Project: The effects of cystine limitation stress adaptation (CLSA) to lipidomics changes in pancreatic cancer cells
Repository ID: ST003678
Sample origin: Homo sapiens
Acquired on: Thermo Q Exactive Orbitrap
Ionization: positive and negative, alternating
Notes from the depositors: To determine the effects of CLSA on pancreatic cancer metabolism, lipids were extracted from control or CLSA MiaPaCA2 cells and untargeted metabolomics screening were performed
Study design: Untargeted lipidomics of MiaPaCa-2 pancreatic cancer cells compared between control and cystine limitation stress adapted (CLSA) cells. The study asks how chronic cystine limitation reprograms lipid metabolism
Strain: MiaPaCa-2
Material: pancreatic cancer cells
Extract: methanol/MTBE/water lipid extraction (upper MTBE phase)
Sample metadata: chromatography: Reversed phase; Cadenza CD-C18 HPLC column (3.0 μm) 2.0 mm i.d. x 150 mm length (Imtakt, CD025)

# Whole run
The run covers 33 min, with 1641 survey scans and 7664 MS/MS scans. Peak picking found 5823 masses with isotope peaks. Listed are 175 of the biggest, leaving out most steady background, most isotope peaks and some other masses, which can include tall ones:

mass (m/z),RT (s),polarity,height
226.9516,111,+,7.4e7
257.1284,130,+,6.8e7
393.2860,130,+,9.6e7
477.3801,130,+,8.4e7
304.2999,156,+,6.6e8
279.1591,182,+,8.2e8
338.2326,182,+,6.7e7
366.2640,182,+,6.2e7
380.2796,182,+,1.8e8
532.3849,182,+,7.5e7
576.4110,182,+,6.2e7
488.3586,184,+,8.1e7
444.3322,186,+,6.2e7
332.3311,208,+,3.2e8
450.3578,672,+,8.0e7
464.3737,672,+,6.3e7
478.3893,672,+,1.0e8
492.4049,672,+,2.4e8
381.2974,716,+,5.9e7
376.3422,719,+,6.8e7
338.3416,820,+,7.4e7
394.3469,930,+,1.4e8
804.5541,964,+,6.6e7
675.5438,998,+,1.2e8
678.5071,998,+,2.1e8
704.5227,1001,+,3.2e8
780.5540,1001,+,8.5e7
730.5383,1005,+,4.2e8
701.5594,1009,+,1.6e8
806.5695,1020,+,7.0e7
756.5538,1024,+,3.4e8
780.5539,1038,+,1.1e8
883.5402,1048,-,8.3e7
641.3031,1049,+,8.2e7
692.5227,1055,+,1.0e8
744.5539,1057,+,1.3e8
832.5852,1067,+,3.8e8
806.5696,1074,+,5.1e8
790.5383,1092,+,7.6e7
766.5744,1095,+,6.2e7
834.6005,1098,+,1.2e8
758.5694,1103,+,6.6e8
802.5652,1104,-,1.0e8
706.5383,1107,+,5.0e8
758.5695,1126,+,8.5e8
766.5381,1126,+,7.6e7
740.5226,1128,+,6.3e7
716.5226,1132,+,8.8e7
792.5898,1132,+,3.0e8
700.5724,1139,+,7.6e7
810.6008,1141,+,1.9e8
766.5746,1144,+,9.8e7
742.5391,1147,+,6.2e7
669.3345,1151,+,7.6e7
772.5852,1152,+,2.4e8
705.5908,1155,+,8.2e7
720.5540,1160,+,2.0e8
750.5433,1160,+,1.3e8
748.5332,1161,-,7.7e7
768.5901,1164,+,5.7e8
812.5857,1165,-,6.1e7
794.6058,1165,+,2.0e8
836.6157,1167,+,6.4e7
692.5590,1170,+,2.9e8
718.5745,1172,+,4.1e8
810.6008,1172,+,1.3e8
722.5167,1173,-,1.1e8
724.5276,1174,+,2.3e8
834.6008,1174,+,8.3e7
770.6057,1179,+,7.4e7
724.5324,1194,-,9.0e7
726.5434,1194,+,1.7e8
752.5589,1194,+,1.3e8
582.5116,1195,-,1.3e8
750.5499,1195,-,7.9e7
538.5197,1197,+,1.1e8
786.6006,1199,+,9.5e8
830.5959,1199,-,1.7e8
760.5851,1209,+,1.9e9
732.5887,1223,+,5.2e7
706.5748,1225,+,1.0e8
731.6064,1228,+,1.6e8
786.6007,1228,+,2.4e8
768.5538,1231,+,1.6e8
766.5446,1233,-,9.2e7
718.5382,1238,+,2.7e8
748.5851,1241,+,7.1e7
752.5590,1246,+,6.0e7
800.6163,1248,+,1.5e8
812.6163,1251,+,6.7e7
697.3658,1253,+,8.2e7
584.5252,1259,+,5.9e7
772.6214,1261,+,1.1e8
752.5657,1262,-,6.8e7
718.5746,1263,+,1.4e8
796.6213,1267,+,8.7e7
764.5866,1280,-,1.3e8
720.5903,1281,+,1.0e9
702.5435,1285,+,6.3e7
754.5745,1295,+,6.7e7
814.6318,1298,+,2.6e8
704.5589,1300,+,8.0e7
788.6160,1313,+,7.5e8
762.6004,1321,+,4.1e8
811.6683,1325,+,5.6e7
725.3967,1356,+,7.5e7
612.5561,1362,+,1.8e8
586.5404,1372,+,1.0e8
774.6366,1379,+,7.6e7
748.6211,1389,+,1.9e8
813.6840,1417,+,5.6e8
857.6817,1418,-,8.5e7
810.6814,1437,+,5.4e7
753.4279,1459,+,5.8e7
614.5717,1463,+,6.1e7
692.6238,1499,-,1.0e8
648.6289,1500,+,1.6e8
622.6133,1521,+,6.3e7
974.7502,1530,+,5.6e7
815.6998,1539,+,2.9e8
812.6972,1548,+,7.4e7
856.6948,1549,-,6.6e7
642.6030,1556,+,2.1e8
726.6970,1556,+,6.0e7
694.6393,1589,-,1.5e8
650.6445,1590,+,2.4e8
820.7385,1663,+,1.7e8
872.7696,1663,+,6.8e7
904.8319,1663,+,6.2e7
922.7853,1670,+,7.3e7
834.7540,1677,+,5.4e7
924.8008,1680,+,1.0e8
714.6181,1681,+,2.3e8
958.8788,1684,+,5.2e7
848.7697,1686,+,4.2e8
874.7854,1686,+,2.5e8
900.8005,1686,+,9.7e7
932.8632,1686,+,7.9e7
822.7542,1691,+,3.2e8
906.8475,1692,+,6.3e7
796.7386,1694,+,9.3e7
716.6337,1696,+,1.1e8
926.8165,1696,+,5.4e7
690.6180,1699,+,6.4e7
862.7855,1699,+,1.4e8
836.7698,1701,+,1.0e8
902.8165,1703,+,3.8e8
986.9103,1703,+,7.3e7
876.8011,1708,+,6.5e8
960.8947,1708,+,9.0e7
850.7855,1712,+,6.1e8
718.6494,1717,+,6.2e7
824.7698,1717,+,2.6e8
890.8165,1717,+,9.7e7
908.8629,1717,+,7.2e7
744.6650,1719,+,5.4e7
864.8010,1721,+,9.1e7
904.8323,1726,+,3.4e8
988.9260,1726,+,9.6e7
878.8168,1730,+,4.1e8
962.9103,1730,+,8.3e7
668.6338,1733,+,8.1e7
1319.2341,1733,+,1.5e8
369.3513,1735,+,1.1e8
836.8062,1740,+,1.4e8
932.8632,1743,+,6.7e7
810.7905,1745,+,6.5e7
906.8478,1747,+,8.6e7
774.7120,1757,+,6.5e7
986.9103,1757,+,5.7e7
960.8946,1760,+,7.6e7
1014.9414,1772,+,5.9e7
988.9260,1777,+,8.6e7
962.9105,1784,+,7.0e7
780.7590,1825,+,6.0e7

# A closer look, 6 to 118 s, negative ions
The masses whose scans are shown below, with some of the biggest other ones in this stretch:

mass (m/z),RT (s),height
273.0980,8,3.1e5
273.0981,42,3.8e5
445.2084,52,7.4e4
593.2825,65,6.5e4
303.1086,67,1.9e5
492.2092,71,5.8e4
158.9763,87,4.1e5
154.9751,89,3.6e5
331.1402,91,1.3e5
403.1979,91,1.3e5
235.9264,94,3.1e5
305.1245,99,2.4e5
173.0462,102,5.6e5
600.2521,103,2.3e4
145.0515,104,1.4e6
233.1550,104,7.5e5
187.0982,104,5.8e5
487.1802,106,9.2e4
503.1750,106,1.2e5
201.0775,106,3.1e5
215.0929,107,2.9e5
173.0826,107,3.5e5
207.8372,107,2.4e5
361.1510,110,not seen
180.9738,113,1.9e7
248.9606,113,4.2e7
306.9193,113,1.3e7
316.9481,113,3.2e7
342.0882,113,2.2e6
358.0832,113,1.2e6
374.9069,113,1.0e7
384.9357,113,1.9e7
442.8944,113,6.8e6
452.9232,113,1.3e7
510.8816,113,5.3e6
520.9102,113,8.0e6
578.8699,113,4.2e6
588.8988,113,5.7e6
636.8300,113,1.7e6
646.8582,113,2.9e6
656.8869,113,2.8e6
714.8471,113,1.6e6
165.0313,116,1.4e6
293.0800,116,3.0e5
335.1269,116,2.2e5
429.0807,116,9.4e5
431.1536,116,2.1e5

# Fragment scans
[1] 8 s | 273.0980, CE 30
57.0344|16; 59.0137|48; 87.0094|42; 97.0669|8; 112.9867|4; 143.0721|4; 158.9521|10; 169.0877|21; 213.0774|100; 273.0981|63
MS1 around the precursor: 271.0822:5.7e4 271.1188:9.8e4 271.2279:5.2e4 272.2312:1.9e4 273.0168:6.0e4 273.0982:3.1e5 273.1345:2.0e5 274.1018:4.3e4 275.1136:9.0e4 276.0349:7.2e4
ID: Ion formula C12H17O7-; adduct and structure open. Estimated probability 0.99.
Peak formulas, by exact mass:
- m/z 57.0344 C3H5O-
- m/z 59.0137 C2H3O2-
- m/z 87.0094 C3H3O3- loss of C9H14O4
- m/z 97.0669 C6H9O- loss of C6H8O6
- m/z 143.0721 C7H11O3- loss of C5H6O4
- m/z 169.0877 C9H13O3- loss of C3H4O4
- m/z 213.0774 C10H13O5- loss of C2H4O2
- m/z 273.0981 precursor

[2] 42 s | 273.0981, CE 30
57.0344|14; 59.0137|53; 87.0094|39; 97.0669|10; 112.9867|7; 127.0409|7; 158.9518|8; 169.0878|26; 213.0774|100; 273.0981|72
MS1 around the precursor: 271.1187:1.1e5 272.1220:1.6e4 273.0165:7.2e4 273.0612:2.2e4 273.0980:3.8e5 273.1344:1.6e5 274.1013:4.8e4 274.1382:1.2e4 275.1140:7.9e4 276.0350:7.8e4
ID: Ion formula C12H17O7-; adduct and structure open. Estimated probability 0.99.
Peak formulas, by exact mass:
- m/z 57.0344 C3H5O-
- m/z 59.0137 C2H3O2-
- m/z 87.0094 C3H3O3- loss of C9H14O4
- m/z 97.0669 C6H9O- loss of C6H8O6
- m/z 127.0409 C6H7O3- loss of C6H10O4
- m/z 169.0878 C9H13O3- loss of C3H4O4
- m/z 213.0774 C10H13O5- loss of C2H4O2
- m/z 273.0981 precursor

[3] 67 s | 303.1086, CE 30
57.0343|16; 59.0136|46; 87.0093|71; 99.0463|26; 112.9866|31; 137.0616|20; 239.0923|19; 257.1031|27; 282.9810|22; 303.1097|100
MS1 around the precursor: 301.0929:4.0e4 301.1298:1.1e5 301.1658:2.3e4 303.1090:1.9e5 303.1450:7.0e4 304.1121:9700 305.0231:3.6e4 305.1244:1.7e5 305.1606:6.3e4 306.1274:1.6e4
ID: Ion formula C13H19O8-; adduct and structure open. Estimated probability 0.91.
Peak formulas, by exact mass:
- m/z 57.0343 C3H5O-
- m/z 59.0136 C2H3O2-
- m/z 87.0093 C3H3O3-
- m/z 137.0616 C8H9O2- loss of C5H10O6
- m/z 239.0923 C12H15O5- loss of CH2O2 + H2O
- m/z 257.1031 C12H17O6- loss of CH2O2
- m/z 303.1097 precursor

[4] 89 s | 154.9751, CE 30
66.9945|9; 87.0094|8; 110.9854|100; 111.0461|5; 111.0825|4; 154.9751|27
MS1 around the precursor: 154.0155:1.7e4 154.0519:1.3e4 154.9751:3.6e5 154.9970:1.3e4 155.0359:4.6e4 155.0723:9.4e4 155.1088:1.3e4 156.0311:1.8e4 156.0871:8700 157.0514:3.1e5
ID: Mass differences fit CO2 to 110.9854. Low-mass fragments fit 87.0094 C3H3O3-. Ranked ion formulas (unconfirmed): C3H4ClO5- 0.29. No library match.

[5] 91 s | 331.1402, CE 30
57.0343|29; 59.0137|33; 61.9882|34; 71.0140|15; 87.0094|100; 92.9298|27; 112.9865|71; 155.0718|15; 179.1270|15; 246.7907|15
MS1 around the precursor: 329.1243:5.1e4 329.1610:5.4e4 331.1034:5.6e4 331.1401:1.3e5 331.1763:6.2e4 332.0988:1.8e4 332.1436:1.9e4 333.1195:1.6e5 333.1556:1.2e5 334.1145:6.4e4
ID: Low-mass fragments fit 155.0718 C8H11O3-, 87.0094 C3H3O3-, 71.0140 C3H3O2-, 59.0137 C2H3O2-, 57.0343 C3H5O-. No formula scored well. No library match.

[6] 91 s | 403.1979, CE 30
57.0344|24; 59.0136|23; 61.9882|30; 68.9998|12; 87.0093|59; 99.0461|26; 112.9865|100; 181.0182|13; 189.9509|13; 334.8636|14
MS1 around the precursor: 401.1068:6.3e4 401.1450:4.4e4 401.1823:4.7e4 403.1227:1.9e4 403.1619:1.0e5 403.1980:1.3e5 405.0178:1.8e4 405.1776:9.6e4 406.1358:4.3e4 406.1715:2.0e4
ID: Ion formula probably C19H31O9-. The call may need more than this one scan. Much of the strong signal is not assigned to this ion.

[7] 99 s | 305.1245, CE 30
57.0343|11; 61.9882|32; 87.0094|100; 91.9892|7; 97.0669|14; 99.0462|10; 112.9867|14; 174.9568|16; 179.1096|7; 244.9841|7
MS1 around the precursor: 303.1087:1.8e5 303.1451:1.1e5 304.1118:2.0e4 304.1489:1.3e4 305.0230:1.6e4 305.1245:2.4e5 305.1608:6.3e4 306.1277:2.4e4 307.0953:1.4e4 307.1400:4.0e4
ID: Low-mass fragments fit 87.0094 C3H3O3-, 57.0343 C3H5O-. Ranked ion formulas (unconfirmed): C14H17N4O4- 0.09. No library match.

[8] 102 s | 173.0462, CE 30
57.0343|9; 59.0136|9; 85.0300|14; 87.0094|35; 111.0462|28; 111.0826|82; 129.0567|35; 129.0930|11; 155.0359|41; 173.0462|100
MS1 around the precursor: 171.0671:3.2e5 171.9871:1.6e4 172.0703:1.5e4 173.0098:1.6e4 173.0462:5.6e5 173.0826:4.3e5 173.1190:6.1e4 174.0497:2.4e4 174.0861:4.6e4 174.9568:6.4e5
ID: Ion formula C7H9O5-; adduct and structure open. Estimated probability 0.91.
Peak formulas, by exact mass:
- m/z 57.0343 C3H5O- loss of C4H4O4
- m/z 59.0136 C2H3O2- loss of C5H6O3
- m/z 85.0300 C4H5O2- loss of C3H4O3
- m/z 87.0094 C3H3O3- loss of C4H6O2
- m/z 111.0462 C6H7O2- loss of CH2O3
- m/z 129.0567 C6H9O3- loss of CO2
- m/z 155.0359 C7H7O4- loss of H2O
- m/z 173.0462 precursor

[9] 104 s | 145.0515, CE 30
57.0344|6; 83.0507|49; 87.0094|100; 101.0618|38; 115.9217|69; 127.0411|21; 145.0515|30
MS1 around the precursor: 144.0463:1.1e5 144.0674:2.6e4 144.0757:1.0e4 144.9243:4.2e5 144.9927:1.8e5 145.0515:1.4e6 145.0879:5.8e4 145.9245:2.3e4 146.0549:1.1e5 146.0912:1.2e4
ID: Ion formula probably C6H9O4-. Estimated probability 0.90.
Peak formulas, by exact mass:
- m/z 57.0344 C3H5O- loss of C3H4O3
- m/z 83.0507 C5H7O- loss of CH2O3
- m/z 87.0094 C3H3O3- loss of C3H6O
- m/z 101.0618 C5H9O2- loss of CO2
- m/z 127.0411 C6H7O3- loss of H2O
- m/z 145.0515 precursor

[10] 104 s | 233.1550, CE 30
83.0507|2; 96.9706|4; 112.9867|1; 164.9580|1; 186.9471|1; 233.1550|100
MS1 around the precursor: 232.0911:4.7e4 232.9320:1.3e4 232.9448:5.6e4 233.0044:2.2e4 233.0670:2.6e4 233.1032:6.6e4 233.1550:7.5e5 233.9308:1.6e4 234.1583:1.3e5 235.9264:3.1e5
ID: Ion formula probably C15H21O2-. A better scan would help confirm this.

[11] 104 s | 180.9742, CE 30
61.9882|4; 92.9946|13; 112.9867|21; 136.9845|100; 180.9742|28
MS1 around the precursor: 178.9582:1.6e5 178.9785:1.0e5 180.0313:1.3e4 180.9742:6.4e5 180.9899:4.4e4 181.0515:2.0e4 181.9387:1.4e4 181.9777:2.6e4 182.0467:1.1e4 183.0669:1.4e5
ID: Likely inorganic or metal-containing ion. Estimated probability 0.80.

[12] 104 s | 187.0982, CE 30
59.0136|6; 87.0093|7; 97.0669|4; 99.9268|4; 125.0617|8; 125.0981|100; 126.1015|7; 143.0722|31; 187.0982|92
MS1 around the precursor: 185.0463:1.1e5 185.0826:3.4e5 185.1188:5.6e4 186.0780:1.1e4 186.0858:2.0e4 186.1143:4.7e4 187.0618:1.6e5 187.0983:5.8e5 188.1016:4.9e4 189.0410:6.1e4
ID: Ion C9H15O4-, likely [M-H]- of C9H16O4; structure open. Estimated probability 0.89.
Candidates for C9H16O4 [M-H]-, with the chance of each:
- Azelaic acid, O=C(O)CCCCCCCC(=O)O: 0.17
- Aspinonene, CC(O)C=CC(O)(CO)C1OC1C: 0.04
- something else: 0.79
Peak formulas, by exact mass:
- m/z 59.0136 C2H3O2- loss of C7H12O2
- m/z 87.0093 C3H3O3- loss of C6H12O
- m/z 97.0669 C6H9O- loss of C3H6O3
- m/z 125.0617 C7H9O2- loss of C2H6O2
- m/z 125.0981 C8H13O- loss of CH2O3
- m/z 143.0722 C7H11O3- loss of C2H4O
- m/z 187.0982 precursor

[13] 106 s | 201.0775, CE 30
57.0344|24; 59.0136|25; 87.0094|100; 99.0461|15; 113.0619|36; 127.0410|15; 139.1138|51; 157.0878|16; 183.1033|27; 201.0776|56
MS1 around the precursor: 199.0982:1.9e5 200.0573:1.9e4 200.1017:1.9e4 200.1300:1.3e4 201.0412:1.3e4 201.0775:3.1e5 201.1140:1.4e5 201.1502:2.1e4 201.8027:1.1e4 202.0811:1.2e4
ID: Ion formula probably C9H13O5-. Estimated probability 0.85.
Peak formulas, by exact mass:
- m/z 57.0344 C3H5O- loss of C6H8O4
- m/z 59.0136 C2H3O2- loss of C7H10O3
- m/z 87.0094 C3H3O3- loss of C6H10O2
- m/z 99.0461 C5H7O2- loss of C4H6O3
- m/z 113.0619 C6H9O2- loss of C3H4O3
- m/z 127.0410 C6H7O3- loss of C3H6O2
- m/z 157.0878 C8H13O3- loss of CO2
- m/z 201.0776 precursor

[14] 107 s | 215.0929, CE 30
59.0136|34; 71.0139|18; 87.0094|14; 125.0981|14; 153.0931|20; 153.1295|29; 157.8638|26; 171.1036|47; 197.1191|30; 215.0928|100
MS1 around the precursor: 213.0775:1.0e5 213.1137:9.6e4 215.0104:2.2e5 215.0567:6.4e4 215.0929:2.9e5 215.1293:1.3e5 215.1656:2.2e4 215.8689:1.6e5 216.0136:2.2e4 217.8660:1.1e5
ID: Ion formula probably C10H15O5-. Estimated probability 0.84. The spectrum may be mixed.
Peak formulas, by exact mass:
- m/z 59.0136 C2H3O2- loss of C8H12O3
- m/z 71.0139 C3H3O2- loss of C7H12O3
- m/z 87.0094 C3H3O3- loss of C7H12O2
- m/z 125.0981 C8H13O- loss of C2H2O4
- m/z 153.0931 C9H13O2- loss of CH2O3
- m/z 171.1036 C9H15O3- loss of CO2
- m/z 215.0928 precursor

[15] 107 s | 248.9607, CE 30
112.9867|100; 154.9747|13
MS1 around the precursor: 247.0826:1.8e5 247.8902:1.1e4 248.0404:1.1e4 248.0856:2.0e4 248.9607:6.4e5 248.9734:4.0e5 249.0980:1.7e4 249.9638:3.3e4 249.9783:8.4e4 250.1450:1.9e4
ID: Likely inorganic or metal-containing ion. A better scan would help confirm this. Estimated probability 0.78.

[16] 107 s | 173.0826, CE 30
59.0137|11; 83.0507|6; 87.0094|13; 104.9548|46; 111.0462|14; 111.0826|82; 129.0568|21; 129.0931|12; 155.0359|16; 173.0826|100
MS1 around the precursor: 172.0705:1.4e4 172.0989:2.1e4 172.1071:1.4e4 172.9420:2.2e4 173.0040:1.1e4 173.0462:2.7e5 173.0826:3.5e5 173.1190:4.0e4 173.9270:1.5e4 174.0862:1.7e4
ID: Ion C8H13O4-, likely [M-H]- of C8H14O4; structure open. Estimated probability 0.88.
Peak formulas, by exact mass:
- m/z 59.0137 C2H3O2- loss of C6H10O2
- m/z 83.0507 C5H7O- loss of C3H6O3
- m/z 87.0094 C3H3O3- loss of C5H10O
- m/z 111.0462 C6H7O2- loss of C2H6O2
- m/z 111.0826 C7H11O- loss of CH2O3
- m/z 129.0568 C6H9O3- loss of C2H4O
- m/z 129.0931 C7H13O2- loss of CO2
- m/z 173.0826 precursor

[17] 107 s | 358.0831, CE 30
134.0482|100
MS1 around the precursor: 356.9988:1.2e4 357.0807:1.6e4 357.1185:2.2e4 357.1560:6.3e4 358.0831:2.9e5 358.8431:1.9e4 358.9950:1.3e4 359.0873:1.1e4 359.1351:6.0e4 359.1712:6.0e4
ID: Ranked ion formulas (unconfirmed): C15H15F3N3O2S- 0.70; C20H12N3O4- 0.28. If right, neutral C15H16F3N3O2S, [M-H]-. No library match.

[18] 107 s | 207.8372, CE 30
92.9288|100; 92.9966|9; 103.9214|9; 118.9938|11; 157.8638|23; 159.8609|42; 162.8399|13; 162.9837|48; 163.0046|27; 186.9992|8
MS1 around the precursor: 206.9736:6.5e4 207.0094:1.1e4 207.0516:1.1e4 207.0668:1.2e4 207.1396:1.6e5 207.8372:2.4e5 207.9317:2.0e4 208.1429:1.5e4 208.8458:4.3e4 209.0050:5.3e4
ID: Likely inorganic or metal-containing ion. Estimated probability 0.65.

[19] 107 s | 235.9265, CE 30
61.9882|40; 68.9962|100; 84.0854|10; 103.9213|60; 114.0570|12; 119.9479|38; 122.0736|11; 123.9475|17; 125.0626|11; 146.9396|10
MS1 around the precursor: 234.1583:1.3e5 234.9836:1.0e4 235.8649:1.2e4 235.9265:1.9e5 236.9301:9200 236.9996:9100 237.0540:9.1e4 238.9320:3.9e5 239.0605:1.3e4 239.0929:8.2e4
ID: Likely inorganic or metal-containing ion. A better scan would help confirm this. Estimated probability 0.78.

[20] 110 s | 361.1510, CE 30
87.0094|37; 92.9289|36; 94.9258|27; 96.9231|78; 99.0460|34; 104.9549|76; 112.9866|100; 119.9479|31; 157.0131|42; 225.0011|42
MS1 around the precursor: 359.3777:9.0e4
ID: Low-mass fragments fit 99.0460 C5H7O2-, 87.0094 C3H3O3-. No formula scored well. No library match.

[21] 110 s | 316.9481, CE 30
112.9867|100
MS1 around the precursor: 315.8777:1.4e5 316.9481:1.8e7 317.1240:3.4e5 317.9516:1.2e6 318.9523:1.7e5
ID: Reads as salt cluster ion (C5HO6F6Na2-). Estimated probability 0.95.

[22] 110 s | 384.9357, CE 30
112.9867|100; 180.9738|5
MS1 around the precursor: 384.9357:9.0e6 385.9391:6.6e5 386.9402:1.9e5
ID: Reads as salt cluster ion (C6O6F9Na2-). Estimated probability 0.96.

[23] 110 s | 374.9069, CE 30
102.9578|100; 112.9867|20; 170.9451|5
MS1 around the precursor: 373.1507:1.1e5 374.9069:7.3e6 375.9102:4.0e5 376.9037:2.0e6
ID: Reads as salt cluster ion (C5H5O10ClNa5-). Estimated probability 0.97.

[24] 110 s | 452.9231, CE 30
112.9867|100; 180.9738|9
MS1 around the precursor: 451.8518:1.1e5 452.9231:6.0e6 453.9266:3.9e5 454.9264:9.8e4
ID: Reads as salt cluster ion (C7H7O14Na6-). Estimated probability 0.96.

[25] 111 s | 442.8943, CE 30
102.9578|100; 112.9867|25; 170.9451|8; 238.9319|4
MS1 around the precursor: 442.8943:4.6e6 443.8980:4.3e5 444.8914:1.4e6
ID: Likely inorganic or metal-containing ion. Estimated probability 0.80.

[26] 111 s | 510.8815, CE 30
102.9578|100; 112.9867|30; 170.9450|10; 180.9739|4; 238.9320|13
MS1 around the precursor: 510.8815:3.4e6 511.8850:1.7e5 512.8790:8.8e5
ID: Likely inorganic or metal-containing ion. Estimated probability 0.80.

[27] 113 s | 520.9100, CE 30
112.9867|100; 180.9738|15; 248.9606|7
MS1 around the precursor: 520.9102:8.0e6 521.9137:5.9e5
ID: Likely inorganic or metal-containing ion. Estimated probability 0.80.

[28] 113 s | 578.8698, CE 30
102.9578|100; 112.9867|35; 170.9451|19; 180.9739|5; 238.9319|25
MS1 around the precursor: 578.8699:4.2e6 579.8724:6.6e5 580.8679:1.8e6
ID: Likely inorganic or metal-containing ion. Estimated probability 0.80.

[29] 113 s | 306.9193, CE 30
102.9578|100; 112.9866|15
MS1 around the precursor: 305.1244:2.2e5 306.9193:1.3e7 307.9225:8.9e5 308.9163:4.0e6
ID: Likely inorganic or metal-containing ion. Estimated probability 0.80.

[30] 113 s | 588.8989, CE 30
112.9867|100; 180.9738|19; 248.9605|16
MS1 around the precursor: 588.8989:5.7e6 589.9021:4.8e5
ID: Likely inorganic or metal-containing ion. Estimated probability 0.80.

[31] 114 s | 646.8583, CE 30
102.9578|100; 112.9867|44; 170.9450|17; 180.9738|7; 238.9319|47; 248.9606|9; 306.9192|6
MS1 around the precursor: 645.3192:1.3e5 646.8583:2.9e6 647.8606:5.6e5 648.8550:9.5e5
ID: Likely inorganic or metal-containing ion. Estimated probability 0.80.

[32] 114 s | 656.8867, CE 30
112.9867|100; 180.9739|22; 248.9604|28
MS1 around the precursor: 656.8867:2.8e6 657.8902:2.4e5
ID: Likely inorganic or metal-containing ion. Estimated probability 0.80.

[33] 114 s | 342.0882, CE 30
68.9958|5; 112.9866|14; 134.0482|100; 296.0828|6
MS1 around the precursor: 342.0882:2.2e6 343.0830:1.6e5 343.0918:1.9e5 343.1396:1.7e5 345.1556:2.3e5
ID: Ion formula C12H16N5O5S-; adduct and structure open. Estimated probability 1.00.
Peak formulas, by exact mass:
- m/z 134.0482 C5H4N5-
- m/z 296.0828 C11H14N5O3S- loss of CH2O2

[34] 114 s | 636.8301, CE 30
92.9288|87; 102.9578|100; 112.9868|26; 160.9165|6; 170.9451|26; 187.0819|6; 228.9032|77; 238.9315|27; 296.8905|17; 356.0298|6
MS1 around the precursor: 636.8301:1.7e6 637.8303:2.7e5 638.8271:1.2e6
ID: Likely inorganic or metal-containing ion. Estimated probability 0.80.

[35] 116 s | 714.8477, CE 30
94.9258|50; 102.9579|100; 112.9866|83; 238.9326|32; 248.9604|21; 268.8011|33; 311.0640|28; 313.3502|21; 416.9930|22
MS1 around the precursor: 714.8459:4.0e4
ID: Reads as salt cluster ion (C10H10O20ClNa10-). A better scan would help confirm this. Estimated probability 0.75.

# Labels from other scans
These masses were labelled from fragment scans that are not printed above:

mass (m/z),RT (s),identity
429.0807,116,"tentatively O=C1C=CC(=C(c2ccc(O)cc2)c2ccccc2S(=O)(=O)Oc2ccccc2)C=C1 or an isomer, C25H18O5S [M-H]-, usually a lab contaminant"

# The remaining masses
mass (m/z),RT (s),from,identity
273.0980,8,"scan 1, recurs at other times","C12H17O7- (perhaps background, or a peak's tail)"
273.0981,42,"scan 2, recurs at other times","C12H17O7- (perhaps background, or a peak's tail)"
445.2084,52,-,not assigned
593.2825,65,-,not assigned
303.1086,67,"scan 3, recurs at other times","C13H19O8- (perhaps background, or a peak's tail)"
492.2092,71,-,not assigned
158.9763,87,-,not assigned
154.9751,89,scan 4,not assigned
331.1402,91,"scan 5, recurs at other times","not assigned (perhaps background, or a peak's tail)"
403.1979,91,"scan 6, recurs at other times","tentatively C19H31O9- (the spectrum may be mixed) (perhaps background, or a peak's tail)"
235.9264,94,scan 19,probably an inorganic or metal-containing ion
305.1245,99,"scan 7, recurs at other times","not assigned (perhaps background, or a peak's tail)"
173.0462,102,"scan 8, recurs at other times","C7H9O5- (perhaps background, or a peak's tail)"
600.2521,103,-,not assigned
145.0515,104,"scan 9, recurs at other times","tentatively C6H9O4- (perhaps background, or a peak's tail)"
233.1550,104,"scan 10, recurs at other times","tentatively C15H21O2- (perhaps background, or a peak's tail)"
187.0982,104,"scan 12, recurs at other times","probably C9H16O4 [M-H]- (perhaps background, or a peak's tail)"
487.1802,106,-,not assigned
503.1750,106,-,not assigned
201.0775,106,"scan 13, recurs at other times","tentatively C9H13O5- (perhaps background, or a peak's tail)"
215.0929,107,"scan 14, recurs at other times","tentatively C10H15O5- (the spectrum may be mixed) (perhaps background, or a peak's tail)"
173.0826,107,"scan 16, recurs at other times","probably C8H14O4 [M-H]- (perhaps background, or a peak's tail)"
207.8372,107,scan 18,probably an inorganic or metal-containing ion
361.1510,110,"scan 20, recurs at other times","not assigned (perhaps background, or a peak's tail)"
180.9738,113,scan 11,probably an inorganic or metal-containing ion
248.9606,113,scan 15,probably an inorganic or metal-containing ion
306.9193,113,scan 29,probably an inorganic or metal-containing ion
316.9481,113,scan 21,probably a salt cluster ion
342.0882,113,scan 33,C12H16N5O5S-
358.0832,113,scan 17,not assigned
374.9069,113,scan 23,probably a salt cluster ion
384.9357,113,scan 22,probably a salt cluster ion
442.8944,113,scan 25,probably an inorganic or metal-containing ion
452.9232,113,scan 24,probably a salt cluster ion
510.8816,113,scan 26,probably an inorganic or metal-containing ion
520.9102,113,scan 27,probably an inorganic or metal-containing ion
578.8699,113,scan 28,probably an inorganic or metal-containing ion
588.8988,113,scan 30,probably an inorganic or metal-containing ion
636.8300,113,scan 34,probably an inorganic or metal-containing ion
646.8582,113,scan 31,probably an inorganic or metal-containing ion
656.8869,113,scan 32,probably an inorganic or metal-containing ion
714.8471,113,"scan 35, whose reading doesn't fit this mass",not assigned
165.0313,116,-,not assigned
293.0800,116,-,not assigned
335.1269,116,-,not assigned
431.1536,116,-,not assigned